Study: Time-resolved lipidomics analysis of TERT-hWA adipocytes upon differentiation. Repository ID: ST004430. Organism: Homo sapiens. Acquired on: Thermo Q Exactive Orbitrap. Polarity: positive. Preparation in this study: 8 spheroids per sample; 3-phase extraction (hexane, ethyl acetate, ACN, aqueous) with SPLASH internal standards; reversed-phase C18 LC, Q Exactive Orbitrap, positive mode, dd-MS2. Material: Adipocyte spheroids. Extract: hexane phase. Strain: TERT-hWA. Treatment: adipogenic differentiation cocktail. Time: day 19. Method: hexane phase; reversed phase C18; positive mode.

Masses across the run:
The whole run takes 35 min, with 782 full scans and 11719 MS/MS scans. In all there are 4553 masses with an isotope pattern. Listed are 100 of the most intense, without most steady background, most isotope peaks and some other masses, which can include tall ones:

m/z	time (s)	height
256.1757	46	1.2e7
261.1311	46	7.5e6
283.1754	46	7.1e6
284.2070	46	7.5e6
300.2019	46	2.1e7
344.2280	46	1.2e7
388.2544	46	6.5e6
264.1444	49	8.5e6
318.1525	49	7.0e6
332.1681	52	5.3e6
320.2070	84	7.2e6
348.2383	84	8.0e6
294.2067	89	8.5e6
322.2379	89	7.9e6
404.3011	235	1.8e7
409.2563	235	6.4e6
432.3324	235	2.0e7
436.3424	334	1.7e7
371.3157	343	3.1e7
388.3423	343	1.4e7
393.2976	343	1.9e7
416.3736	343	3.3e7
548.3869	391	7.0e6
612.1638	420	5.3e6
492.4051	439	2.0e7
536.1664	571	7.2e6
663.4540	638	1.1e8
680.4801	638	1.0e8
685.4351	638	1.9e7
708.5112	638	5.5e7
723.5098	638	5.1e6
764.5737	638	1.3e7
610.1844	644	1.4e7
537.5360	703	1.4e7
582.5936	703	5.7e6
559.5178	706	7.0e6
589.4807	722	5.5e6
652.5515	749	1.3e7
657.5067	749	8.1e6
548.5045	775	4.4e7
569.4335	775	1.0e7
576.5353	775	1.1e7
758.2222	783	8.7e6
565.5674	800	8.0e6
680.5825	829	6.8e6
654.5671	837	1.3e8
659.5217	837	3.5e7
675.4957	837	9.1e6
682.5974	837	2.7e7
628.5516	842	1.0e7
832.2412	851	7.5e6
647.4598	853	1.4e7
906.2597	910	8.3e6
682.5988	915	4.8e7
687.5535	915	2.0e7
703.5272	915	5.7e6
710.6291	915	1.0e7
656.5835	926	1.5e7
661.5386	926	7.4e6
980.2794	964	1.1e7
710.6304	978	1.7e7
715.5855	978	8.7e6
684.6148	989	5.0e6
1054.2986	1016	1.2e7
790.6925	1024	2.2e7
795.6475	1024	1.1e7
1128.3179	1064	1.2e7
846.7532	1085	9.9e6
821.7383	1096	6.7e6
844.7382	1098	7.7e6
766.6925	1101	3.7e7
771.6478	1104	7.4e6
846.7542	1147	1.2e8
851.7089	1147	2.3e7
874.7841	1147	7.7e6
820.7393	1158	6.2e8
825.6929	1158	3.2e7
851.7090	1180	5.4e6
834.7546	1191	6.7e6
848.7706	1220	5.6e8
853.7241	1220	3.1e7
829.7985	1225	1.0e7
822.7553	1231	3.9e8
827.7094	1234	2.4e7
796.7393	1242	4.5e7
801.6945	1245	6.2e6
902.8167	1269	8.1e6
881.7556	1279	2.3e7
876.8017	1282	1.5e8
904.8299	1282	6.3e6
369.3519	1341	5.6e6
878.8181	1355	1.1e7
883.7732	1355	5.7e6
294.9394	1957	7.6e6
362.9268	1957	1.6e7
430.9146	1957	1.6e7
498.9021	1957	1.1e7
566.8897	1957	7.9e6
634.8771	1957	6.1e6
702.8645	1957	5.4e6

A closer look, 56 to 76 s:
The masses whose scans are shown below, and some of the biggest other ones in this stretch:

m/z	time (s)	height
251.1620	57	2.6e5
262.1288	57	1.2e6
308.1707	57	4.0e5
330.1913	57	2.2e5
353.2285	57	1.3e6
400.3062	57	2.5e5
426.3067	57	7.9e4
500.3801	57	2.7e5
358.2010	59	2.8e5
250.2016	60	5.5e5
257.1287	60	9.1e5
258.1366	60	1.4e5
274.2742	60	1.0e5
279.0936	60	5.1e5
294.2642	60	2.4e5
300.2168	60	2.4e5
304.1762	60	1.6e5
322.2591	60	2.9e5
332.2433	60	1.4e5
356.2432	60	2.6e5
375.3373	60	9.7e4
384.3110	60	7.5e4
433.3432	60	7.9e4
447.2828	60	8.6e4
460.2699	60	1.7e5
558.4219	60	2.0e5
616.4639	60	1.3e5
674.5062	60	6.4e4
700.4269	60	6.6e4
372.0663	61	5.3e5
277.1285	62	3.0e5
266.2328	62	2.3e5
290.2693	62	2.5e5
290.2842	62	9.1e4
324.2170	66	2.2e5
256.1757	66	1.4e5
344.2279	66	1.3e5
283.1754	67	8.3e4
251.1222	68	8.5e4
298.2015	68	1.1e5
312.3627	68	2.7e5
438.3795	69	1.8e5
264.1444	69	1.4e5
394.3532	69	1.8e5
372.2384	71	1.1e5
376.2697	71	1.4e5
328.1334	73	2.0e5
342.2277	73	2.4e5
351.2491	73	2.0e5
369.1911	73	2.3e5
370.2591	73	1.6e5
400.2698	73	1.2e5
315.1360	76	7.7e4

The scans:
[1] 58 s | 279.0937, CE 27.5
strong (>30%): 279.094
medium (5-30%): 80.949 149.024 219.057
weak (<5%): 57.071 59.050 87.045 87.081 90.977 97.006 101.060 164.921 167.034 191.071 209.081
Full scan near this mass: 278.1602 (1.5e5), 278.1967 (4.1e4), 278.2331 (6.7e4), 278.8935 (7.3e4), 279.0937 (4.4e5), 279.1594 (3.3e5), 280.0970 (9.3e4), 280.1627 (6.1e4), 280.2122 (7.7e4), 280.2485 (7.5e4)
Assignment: The ion is C18H16OP+. The spectrum may be mixed.

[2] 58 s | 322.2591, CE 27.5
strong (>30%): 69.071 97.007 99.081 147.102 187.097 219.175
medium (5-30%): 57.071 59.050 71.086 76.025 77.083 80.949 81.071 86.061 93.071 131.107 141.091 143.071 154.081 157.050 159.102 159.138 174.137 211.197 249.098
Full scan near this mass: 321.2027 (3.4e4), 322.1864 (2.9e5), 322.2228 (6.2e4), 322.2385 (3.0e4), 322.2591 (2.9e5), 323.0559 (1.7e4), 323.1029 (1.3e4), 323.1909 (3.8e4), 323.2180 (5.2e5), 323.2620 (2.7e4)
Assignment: Ion formula probably C16H36NO5+. The spectrum may be mixed.
Peaks: m/z 57.071 C4H9+ | m/z 59.050 C3H7O+ | m/z 69.071 C5H9+ | m/z 71.086 C5H11+ | m/z 81.071 C6H9+ | m/z 93.071 C7H9+ | m/z 99.081 C6H11O+ | m/z 131.107 C7H15O2+ | m/z 141.091 C8H13O2+ | m/z 143.071 C7H11O3+ | m/z 147.102 C7H15O3+ | m/z 159.102 C8H15O3+ | m/z 159.138 C9H19O2+ | m/z 219.175 C15H23O+

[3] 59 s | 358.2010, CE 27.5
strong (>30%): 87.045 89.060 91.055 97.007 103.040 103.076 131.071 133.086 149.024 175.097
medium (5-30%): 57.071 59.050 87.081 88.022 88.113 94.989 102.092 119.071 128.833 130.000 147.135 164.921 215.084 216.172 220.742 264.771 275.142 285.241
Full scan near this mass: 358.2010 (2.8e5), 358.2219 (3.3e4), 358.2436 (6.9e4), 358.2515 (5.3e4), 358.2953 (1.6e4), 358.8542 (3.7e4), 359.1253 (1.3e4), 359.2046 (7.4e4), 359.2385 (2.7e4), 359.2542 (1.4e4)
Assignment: Ion formula probably C21H28NO4+. A better scan would help confirm this.
Peaks: m/z 57.071 C4H9+ | m/z 59.050 C3H7O+ | m/z 87.045 C4H7O2+ | m/z 87.081 C5H11O+ | m/z 88.113 C5H14N+ | m/z 91.055 C7H7+ | m/z 102.092 C5H12NO+ | m/z 103.040 C4H7O3+ | m/z 103.076 C5H11O2+ | m/z 119.071 C5H11O3+ | m/z 131.071 C6H11O3+ | m/z 149.024 C8H5O3+ | m/z 175.097 C8H15O4+

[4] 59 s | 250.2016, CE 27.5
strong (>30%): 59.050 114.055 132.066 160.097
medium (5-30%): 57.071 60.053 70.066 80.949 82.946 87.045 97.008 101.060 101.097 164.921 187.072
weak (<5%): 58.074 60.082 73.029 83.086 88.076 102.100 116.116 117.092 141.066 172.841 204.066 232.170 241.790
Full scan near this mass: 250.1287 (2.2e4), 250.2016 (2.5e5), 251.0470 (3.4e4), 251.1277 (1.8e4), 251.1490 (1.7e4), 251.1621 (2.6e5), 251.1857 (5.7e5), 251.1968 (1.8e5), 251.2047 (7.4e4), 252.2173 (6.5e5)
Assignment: The ion is C12H28NO4+. This ion alone may not settle the call.
Peaks: m/z 57.071 C4H9+ | m/z 59.050 C3H7O+ | m/z 70.066 C4H8N+ | m/z 83.086 C6H11+ | m/z 87.045 C4H7O2+ | m/z 101.060 C5H9O2+ | m/z 101.097 C6H13O+ | m/z 114.055 C5H8NO2+ | m/z 132.066 C5H10NO3+

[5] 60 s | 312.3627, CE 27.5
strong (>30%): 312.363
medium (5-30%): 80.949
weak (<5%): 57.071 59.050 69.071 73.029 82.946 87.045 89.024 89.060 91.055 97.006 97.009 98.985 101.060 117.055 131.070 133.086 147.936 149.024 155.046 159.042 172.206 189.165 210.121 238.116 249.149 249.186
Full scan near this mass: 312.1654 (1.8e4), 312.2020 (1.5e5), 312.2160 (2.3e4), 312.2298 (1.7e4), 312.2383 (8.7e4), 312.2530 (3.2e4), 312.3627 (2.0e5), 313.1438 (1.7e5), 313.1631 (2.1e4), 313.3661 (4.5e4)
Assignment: Ion formula probably C21H46N+. The call may need more than this one scan. The spectrum may be mixed.

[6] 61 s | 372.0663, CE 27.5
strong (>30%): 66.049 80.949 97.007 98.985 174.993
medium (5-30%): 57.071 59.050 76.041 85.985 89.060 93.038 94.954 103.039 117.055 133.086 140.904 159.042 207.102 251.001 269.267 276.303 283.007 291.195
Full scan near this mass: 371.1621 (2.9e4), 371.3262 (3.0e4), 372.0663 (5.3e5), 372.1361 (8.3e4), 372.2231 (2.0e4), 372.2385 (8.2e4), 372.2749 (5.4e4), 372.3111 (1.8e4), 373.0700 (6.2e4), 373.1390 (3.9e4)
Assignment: By mass alone: 133.086 C6H13O3+, 117.055 C5H9O3+, 103.039 C4H7O3+, 89.060 C4H9O2+.

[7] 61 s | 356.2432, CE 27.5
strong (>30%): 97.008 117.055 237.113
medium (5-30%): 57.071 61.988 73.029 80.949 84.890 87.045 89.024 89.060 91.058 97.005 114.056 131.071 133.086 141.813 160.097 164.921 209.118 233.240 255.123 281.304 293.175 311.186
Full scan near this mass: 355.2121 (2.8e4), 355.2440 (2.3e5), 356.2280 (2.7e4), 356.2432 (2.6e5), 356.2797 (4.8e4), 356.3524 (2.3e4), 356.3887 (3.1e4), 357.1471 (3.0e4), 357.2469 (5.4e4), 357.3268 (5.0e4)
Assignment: Ion formula probably C19H34NO5+.
Peaks: m/z 57.071 C4H9+ | m/z 73.029 C3H5O2+ | m/z 87.045 C4H7O2+ | m/z 89.024 C3H5O3+ | m/z 114.056 C5H8NO2+ | m/z 117.055 C5H9O3+ | m/z 131.071 C6H11O3+ | m/z 160.097 C7H14NO3+ | m/z 209.118 C12H17O3+ | m/z 255.123 C13H19O5+ | m/z 293.175 C17H25O4+ | m/z 311.186 C17H27O5+ (loss of C2H7N)

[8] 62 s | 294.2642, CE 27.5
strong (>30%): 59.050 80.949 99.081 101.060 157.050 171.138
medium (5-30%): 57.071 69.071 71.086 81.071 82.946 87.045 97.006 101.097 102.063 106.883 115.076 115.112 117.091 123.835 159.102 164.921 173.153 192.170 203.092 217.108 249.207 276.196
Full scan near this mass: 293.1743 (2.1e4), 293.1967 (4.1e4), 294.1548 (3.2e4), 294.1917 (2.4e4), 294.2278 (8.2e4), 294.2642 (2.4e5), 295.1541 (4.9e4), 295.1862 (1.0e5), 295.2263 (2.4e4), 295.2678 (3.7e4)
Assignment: Ion formula probably C15H36NO4+.

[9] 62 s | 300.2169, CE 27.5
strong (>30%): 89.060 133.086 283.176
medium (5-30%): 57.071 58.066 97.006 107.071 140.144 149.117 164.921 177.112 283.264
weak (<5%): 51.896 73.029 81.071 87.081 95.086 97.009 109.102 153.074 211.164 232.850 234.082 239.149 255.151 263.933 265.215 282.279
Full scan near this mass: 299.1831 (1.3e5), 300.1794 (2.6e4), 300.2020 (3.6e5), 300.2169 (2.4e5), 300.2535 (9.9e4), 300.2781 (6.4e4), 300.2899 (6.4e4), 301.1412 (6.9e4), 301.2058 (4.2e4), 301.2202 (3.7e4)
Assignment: The ion is C16H30NO4+. A better scan would help confirm this. The spectrum may be mixed.
Peaks: m/z 57.071 C4H9+ | m/z 87.081 C5H11O+ | m/z 95.086 C7H11+ | m/z 107.071 C4H11O3+ | m/z 149.117 C7H17O3+

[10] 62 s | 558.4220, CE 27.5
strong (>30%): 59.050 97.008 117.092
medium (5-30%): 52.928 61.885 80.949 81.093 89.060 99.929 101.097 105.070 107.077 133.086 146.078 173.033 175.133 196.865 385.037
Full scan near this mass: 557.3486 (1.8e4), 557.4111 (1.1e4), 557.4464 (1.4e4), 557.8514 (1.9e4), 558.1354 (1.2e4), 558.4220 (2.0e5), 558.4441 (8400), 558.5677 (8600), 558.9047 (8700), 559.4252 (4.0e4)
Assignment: [M+NH4]+ of C27H56O10; best candidate, uncertain: PPG (9), CC(O)COC(C)COC(C)COC(C)COC(C)COC(C)COC(C)COC(C)COC(C)CO. Likely class: Organooxygen compounds.
Candidates for C27H56O10 [M+NH4]+, with the chance of each: 50% PPG (9), CC(O)COC(C)COC(C)COC(C)COC(C)COC(C)COC(C)COC(C)COC(C)CO | 3% CC(C)OCC(C)OCC(C)OCC(C)OCC(C)OCC(C)OCC(C)OCCOCCOCCO (in silico) | 47% none of these
Peaks: m/z 59.050 C3H7O+ | m/z 89.060 C4H9O2+ | m/z 101.097 C6H13O+ | m/z 105.070 C8H9+ | m/z 117.092 C6H13O2+ | m/z 133.086 C6H13O3+ | m/z 173.033 C6H7NO5+• | m/z 175.133 C9H19O3+

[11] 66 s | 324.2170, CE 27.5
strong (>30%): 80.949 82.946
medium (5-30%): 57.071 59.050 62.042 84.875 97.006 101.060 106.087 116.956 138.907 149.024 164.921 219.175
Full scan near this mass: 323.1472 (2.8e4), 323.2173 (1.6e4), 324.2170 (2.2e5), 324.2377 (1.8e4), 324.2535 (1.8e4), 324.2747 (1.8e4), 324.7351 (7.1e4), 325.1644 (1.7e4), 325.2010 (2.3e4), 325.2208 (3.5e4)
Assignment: Likely formula C18H26O4 ([M+NH4]+, ion C18H30NO4+). Some main peaks are unassigned, so the spectrum may be mixed.

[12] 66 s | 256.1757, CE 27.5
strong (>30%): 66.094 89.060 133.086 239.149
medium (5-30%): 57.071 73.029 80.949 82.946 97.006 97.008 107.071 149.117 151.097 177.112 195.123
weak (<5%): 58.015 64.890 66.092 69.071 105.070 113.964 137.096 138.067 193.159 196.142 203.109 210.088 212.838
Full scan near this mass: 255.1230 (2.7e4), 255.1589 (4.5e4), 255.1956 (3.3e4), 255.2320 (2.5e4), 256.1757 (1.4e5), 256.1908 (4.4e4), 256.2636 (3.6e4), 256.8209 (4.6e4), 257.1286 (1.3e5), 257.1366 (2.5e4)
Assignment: [M+NH4]+ of C10H22O6, probably pentaethylene glycol, OCCOCCOCCOCCOCCO. Likely class: Organooxygen compounds. The spectrum may be mixed.
Candidates for C10H22O6 [M+NH4]+, with the chance of each: 87% pentaethylene glycol, OCCOCCOCCOCCOCCO | 13% none of these
Peaks: m/z 57.071 C4H9+ | m/z 73.029 C3H5O2+ | m/z 89.060 C4H9O2+ (*CCOCCO) | m/z 105.070 C8H9+ | m/z 107.071 C4H11O3+ (*OCCOCCO) | m/z 133.086 C6H13O3+ (*CCOCCOCCO) | m/z 149.117 C7H17O3+ | m/z 151.097 C6H15O4+ (*OCCOCCOCCO) | m/z 177.112 C8H17O4+ (*CCOCCOCCOCCO) | m/z 195.123 C8H19O5+ (*OCCOCCOCCOCCO) | m/z 239.149 C10H23O6+ (loss of NH3)

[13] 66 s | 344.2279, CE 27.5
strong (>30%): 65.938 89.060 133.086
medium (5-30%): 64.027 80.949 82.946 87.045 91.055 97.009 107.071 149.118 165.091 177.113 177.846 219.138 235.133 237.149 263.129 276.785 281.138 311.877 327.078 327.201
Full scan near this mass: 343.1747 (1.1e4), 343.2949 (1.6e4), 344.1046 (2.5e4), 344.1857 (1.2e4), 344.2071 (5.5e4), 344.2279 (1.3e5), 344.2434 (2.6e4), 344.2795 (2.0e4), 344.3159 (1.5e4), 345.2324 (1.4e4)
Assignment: [M+NH4]+ of C14H30O8; best candidate, uncertain: heptaethylene glycol, OCCOCCOCCOCCOCCOCCOCCO. The spectrum may be mixed.
Candidates for C14H30O8 [M+NH4]+, with the chance of each: 67% heptaethylene glycol, OCCOCCOCCOCCOCCOCCOCCO | 33% none of these
Peaks: m/z 87.045 C4H7O2+ | m/z 89.060 C4H9O2+ | m/z 91.055 C7H7+ | m/z 107.071 C4H11O3+ | m/z 133.086 C6H13O3+ | m/z 149.118 C7H17O3+ | m/z 165.091 C10H13O2+ | m/z 177.113 C8H17O4+

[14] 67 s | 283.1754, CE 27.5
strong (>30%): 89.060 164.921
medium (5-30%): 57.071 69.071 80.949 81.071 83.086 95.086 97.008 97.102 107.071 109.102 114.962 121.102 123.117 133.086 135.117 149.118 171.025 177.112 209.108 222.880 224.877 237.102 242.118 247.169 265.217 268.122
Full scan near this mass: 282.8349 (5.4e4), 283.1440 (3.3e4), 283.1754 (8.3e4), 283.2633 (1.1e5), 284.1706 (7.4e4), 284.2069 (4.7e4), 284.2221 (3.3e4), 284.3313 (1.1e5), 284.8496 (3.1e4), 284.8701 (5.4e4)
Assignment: The ion is C12H27O7+. A better scan would help confirm this. The spectrum may be mixed.
Peaks: m/z 57.071 C4H9+ | m/z 69.071 C5H9+ | m/z 81.071 C6H9+ | m/z 83.086 C6H11+ | m/z 89.060 C4H9O2+ | m/z 95.086 C7H11+ | m/z 97.102 C7H13+ | m/z 107.071 C4H11O3+ | m/z 109.102 C8H13+ | m/z 121.102 C9H13+ | m/z 123.117 C9H15+ | m/z 133.086 C6H13O3+ | m/z 135.117 C10H15+ | m/z 149.118 C7H17O3+ | m/z 177.112 C8H17O4+

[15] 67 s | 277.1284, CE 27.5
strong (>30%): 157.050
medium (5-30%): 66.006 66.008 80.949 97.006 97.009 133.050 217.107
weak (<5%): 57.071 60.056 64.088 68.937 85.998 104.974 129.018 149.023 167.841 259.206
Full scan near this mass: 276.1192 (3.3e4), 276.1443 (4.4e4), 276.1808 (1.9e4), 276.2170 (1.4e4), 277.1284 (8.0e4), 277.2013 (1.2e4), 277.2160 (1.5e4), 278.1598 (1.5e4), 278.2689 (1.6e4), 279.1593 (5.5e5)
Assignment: [M+H]+ of C12H20O7, probably Triethyl citrate, CCOC(=O)CC(O)(CC(=O)OCC)C(=O)OCC. Likely class: Carboxylic acids and derivatives. The spectrum may be mixed.
Candidates for C12H20O7 [M+H]+, with the chance of each: 83% Triethyl citrate, CCOC(=O)CC(O)(CC(=O)OCC)C(=O)OCC | 17% none of these
Peaks: m/z 57.071 C4H9+ | m/z 133.050 C5H9O4+ | m/z 149.023 C8H5O3+ | m/z 157.050 C7H9O4+ | m/z 217.107 C10H17O5+ (loss of C2H4O2)

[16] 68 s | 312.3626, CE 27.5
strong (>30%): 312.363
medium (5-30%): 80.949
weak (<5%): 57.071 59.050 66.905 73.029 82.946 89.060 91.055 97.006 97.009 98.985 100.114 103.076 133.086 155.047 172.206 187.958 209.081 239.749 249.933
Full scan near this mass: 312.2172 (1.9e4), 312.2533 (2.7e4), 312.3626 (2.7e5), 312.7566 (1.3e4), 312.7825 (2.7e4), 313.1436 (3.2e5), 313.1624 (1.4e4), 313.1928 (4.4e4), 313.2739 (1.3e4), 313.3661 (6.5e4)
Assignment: Ion formula probably C21H46N+. The call may need more than this one scan.

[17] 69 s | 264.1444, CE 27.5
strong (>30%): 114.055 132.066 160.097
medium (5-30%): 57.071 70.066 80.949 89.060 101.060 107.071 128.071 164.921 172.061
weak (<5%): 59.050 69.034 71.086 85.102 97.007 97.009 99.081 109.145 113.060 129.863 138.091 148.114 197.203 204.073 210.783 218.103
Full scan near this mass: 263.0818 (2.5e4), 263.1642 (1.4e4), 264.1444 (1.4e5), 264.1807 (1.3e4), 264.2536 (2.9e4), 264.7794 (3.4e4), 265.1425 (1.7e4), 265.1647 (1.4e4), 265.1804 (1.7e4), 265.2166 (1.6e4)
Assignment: Ion formula probably C11H22NO6+.
Peaks: m/z 57.071 C4H9+ | m/z 70.066 C4H8N+ | m/z 71.086 C5H11+ | m/z 85.102 C6H13+ | m/z 89.060 C4H9O2+ | m/z 99.081 C6H11O+ | m/z 101.060 C5H9O2+ | m/z 107.071 C4H11O3+ | m/z 114.055 C5H8NO2+ | m/z 128.071 C6H10NO2+ | m/z 132.066 C5H10NO3+ | m/z 160.097 C7H14NO3+

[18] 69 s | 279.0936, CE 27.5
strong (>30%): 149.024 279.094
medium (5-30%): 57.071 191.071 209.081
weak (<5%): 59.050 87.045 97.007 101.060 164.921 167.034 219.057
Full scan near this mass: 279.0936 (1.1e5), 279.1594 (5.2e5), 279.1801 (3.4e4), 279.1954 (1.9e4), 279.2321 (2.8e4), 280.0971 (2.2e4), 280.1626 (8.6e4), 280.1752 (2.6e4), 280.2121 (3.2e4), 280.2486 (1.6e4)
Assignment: The ion is C18H16OP+. A better scan would help confirm this. Some main peaks are unassigned, so the spectrum may be mixed. The spectrum may be mixed.

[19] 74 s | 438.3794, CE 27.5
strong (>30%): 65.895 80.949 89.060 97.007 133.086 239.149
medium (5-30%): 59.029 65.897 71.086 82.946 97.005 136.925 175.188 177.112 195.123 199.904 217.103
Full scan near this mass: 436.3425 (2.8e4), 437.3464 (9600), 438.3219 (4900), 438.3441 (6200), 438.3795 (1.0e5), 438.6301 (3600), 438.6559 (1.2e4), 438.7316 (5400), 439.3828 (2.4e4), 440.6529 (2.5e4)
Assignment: The ion is C23H52NO6+. A better scan would help confirm this.

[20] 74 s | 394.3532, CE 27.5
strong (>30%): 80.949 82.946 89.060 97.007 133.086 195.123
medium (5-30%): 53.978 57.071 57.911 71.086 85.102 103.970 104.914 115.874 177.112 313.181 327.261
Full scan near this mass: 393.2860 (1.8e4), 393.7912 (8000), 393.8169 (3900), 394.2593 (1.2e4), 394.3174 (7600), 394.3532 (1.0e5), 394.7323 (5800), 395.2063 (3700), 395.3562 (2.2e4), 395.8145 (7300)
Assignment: Likely formula C21H44O5 ([M+NH4]+, ion C21H48NO5+). A better scan would help confirm this.
Candidates for C21H44O5 [M+NH4]+, with the chance of each: 18% 2-[2-[2-(2-tridecoxyethoxy)ethoxy]ethoxy]ethanol, CCCCCCCCCCCCCOCCOCCOCCOCCO | 3% CCCCCCCCCCCC(C)OCCOCCOCCOCCO (in silico) | 79% none of these
Peaks: m/z 57.071 C4H9+ | m/z 71.086 C5H11+ | m/z 85.102 C6H13+ | m/z 195.123 C8H19O5+

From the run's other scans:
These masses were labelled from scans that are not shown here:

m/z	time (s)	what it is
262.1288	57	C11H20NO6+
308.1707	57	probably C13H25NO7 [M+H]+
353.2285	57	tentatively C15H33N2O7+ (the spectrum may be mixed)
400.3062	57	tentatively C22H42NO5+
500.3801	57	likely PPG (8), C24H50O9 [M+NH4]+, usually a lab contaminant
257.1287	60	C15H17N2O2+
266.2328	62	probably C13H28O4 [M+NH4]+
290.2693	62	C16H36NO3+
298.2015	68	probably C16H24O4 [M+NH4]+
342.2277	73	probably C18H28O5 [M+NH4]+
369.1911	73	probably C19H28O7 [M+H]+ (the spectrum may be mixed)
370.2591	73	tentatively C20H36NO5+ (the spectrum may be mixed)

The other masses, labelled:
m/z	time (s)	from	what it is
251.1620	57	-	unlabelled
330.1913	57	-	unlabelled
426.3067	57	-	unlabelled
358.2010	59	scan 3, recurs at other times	tentatively C21H28NO4+ (perhaps background, or a peak's tail)
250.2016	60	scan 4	probably C12H28NO4+
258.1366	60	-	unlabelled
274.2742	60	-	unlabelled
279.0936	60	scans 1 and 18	probably C18H16OP+ (the spectrum may be mixed)
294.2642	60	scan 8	tentatively C15H36NO4+
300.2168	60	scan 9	probably C16H30NO4+ (the spectrum may be mixed)
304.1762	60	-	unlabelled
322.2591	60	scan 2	tentatively C16H36NO5+ (the spectrum may be mixed)
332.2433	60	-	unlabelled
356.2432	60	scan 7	tentatively C19H34NO5+
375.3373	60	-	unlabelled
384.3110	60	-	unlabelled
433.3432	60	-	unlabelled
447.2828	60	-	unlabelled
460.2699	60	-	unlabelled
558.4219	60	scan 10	tentatively PPG (9), C27H56O10 [M+NH4]+, usually a lab contaminant
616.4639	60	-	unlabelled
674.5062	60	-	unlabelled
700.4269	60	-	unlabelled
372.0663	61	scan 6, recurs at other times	unlabelled (perhaps background, or a peak's tail)
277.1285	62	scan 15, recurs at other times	likely Triethyl citrate, C12H20O7 [M+H]+ (the spectrum may be mixed), usually a lab contaminant (perhaps background, or a peak's tail)
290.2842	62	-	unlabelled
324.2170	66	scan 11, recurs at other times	probably C18H26O4 [M+NH4]+ (the spectrum may be mixed) (perhaps background, or a peak's tail)
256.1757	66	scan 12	likely pentaethylene glycol, C10H22O6 [M+NH4]+ (the spectrum may be mixed), usually a lab contaminant
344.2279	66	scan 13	tentatively heptaethylene glycol, C14H30O8 [M+NH4]+ (the spectrum may be mixed), usually a lab contaminant
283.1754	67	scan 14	probably C12H27O7+ (the spectrum may be mixed)
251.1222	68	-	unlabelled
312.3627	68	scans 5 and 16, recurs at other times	tentatively C21H46N+ (the spectrum may be mixed) (perhaps background, or a peak's tail)
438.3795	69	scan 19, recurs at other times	probably C23H52NO6+ (perhaps background, or a peak's tail)
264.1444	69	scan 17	tentatively C11H22NO6+
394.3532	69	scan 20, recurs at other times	probably C21H44O5 [M+NH4]+ (perhaps background, or a peak's tail)
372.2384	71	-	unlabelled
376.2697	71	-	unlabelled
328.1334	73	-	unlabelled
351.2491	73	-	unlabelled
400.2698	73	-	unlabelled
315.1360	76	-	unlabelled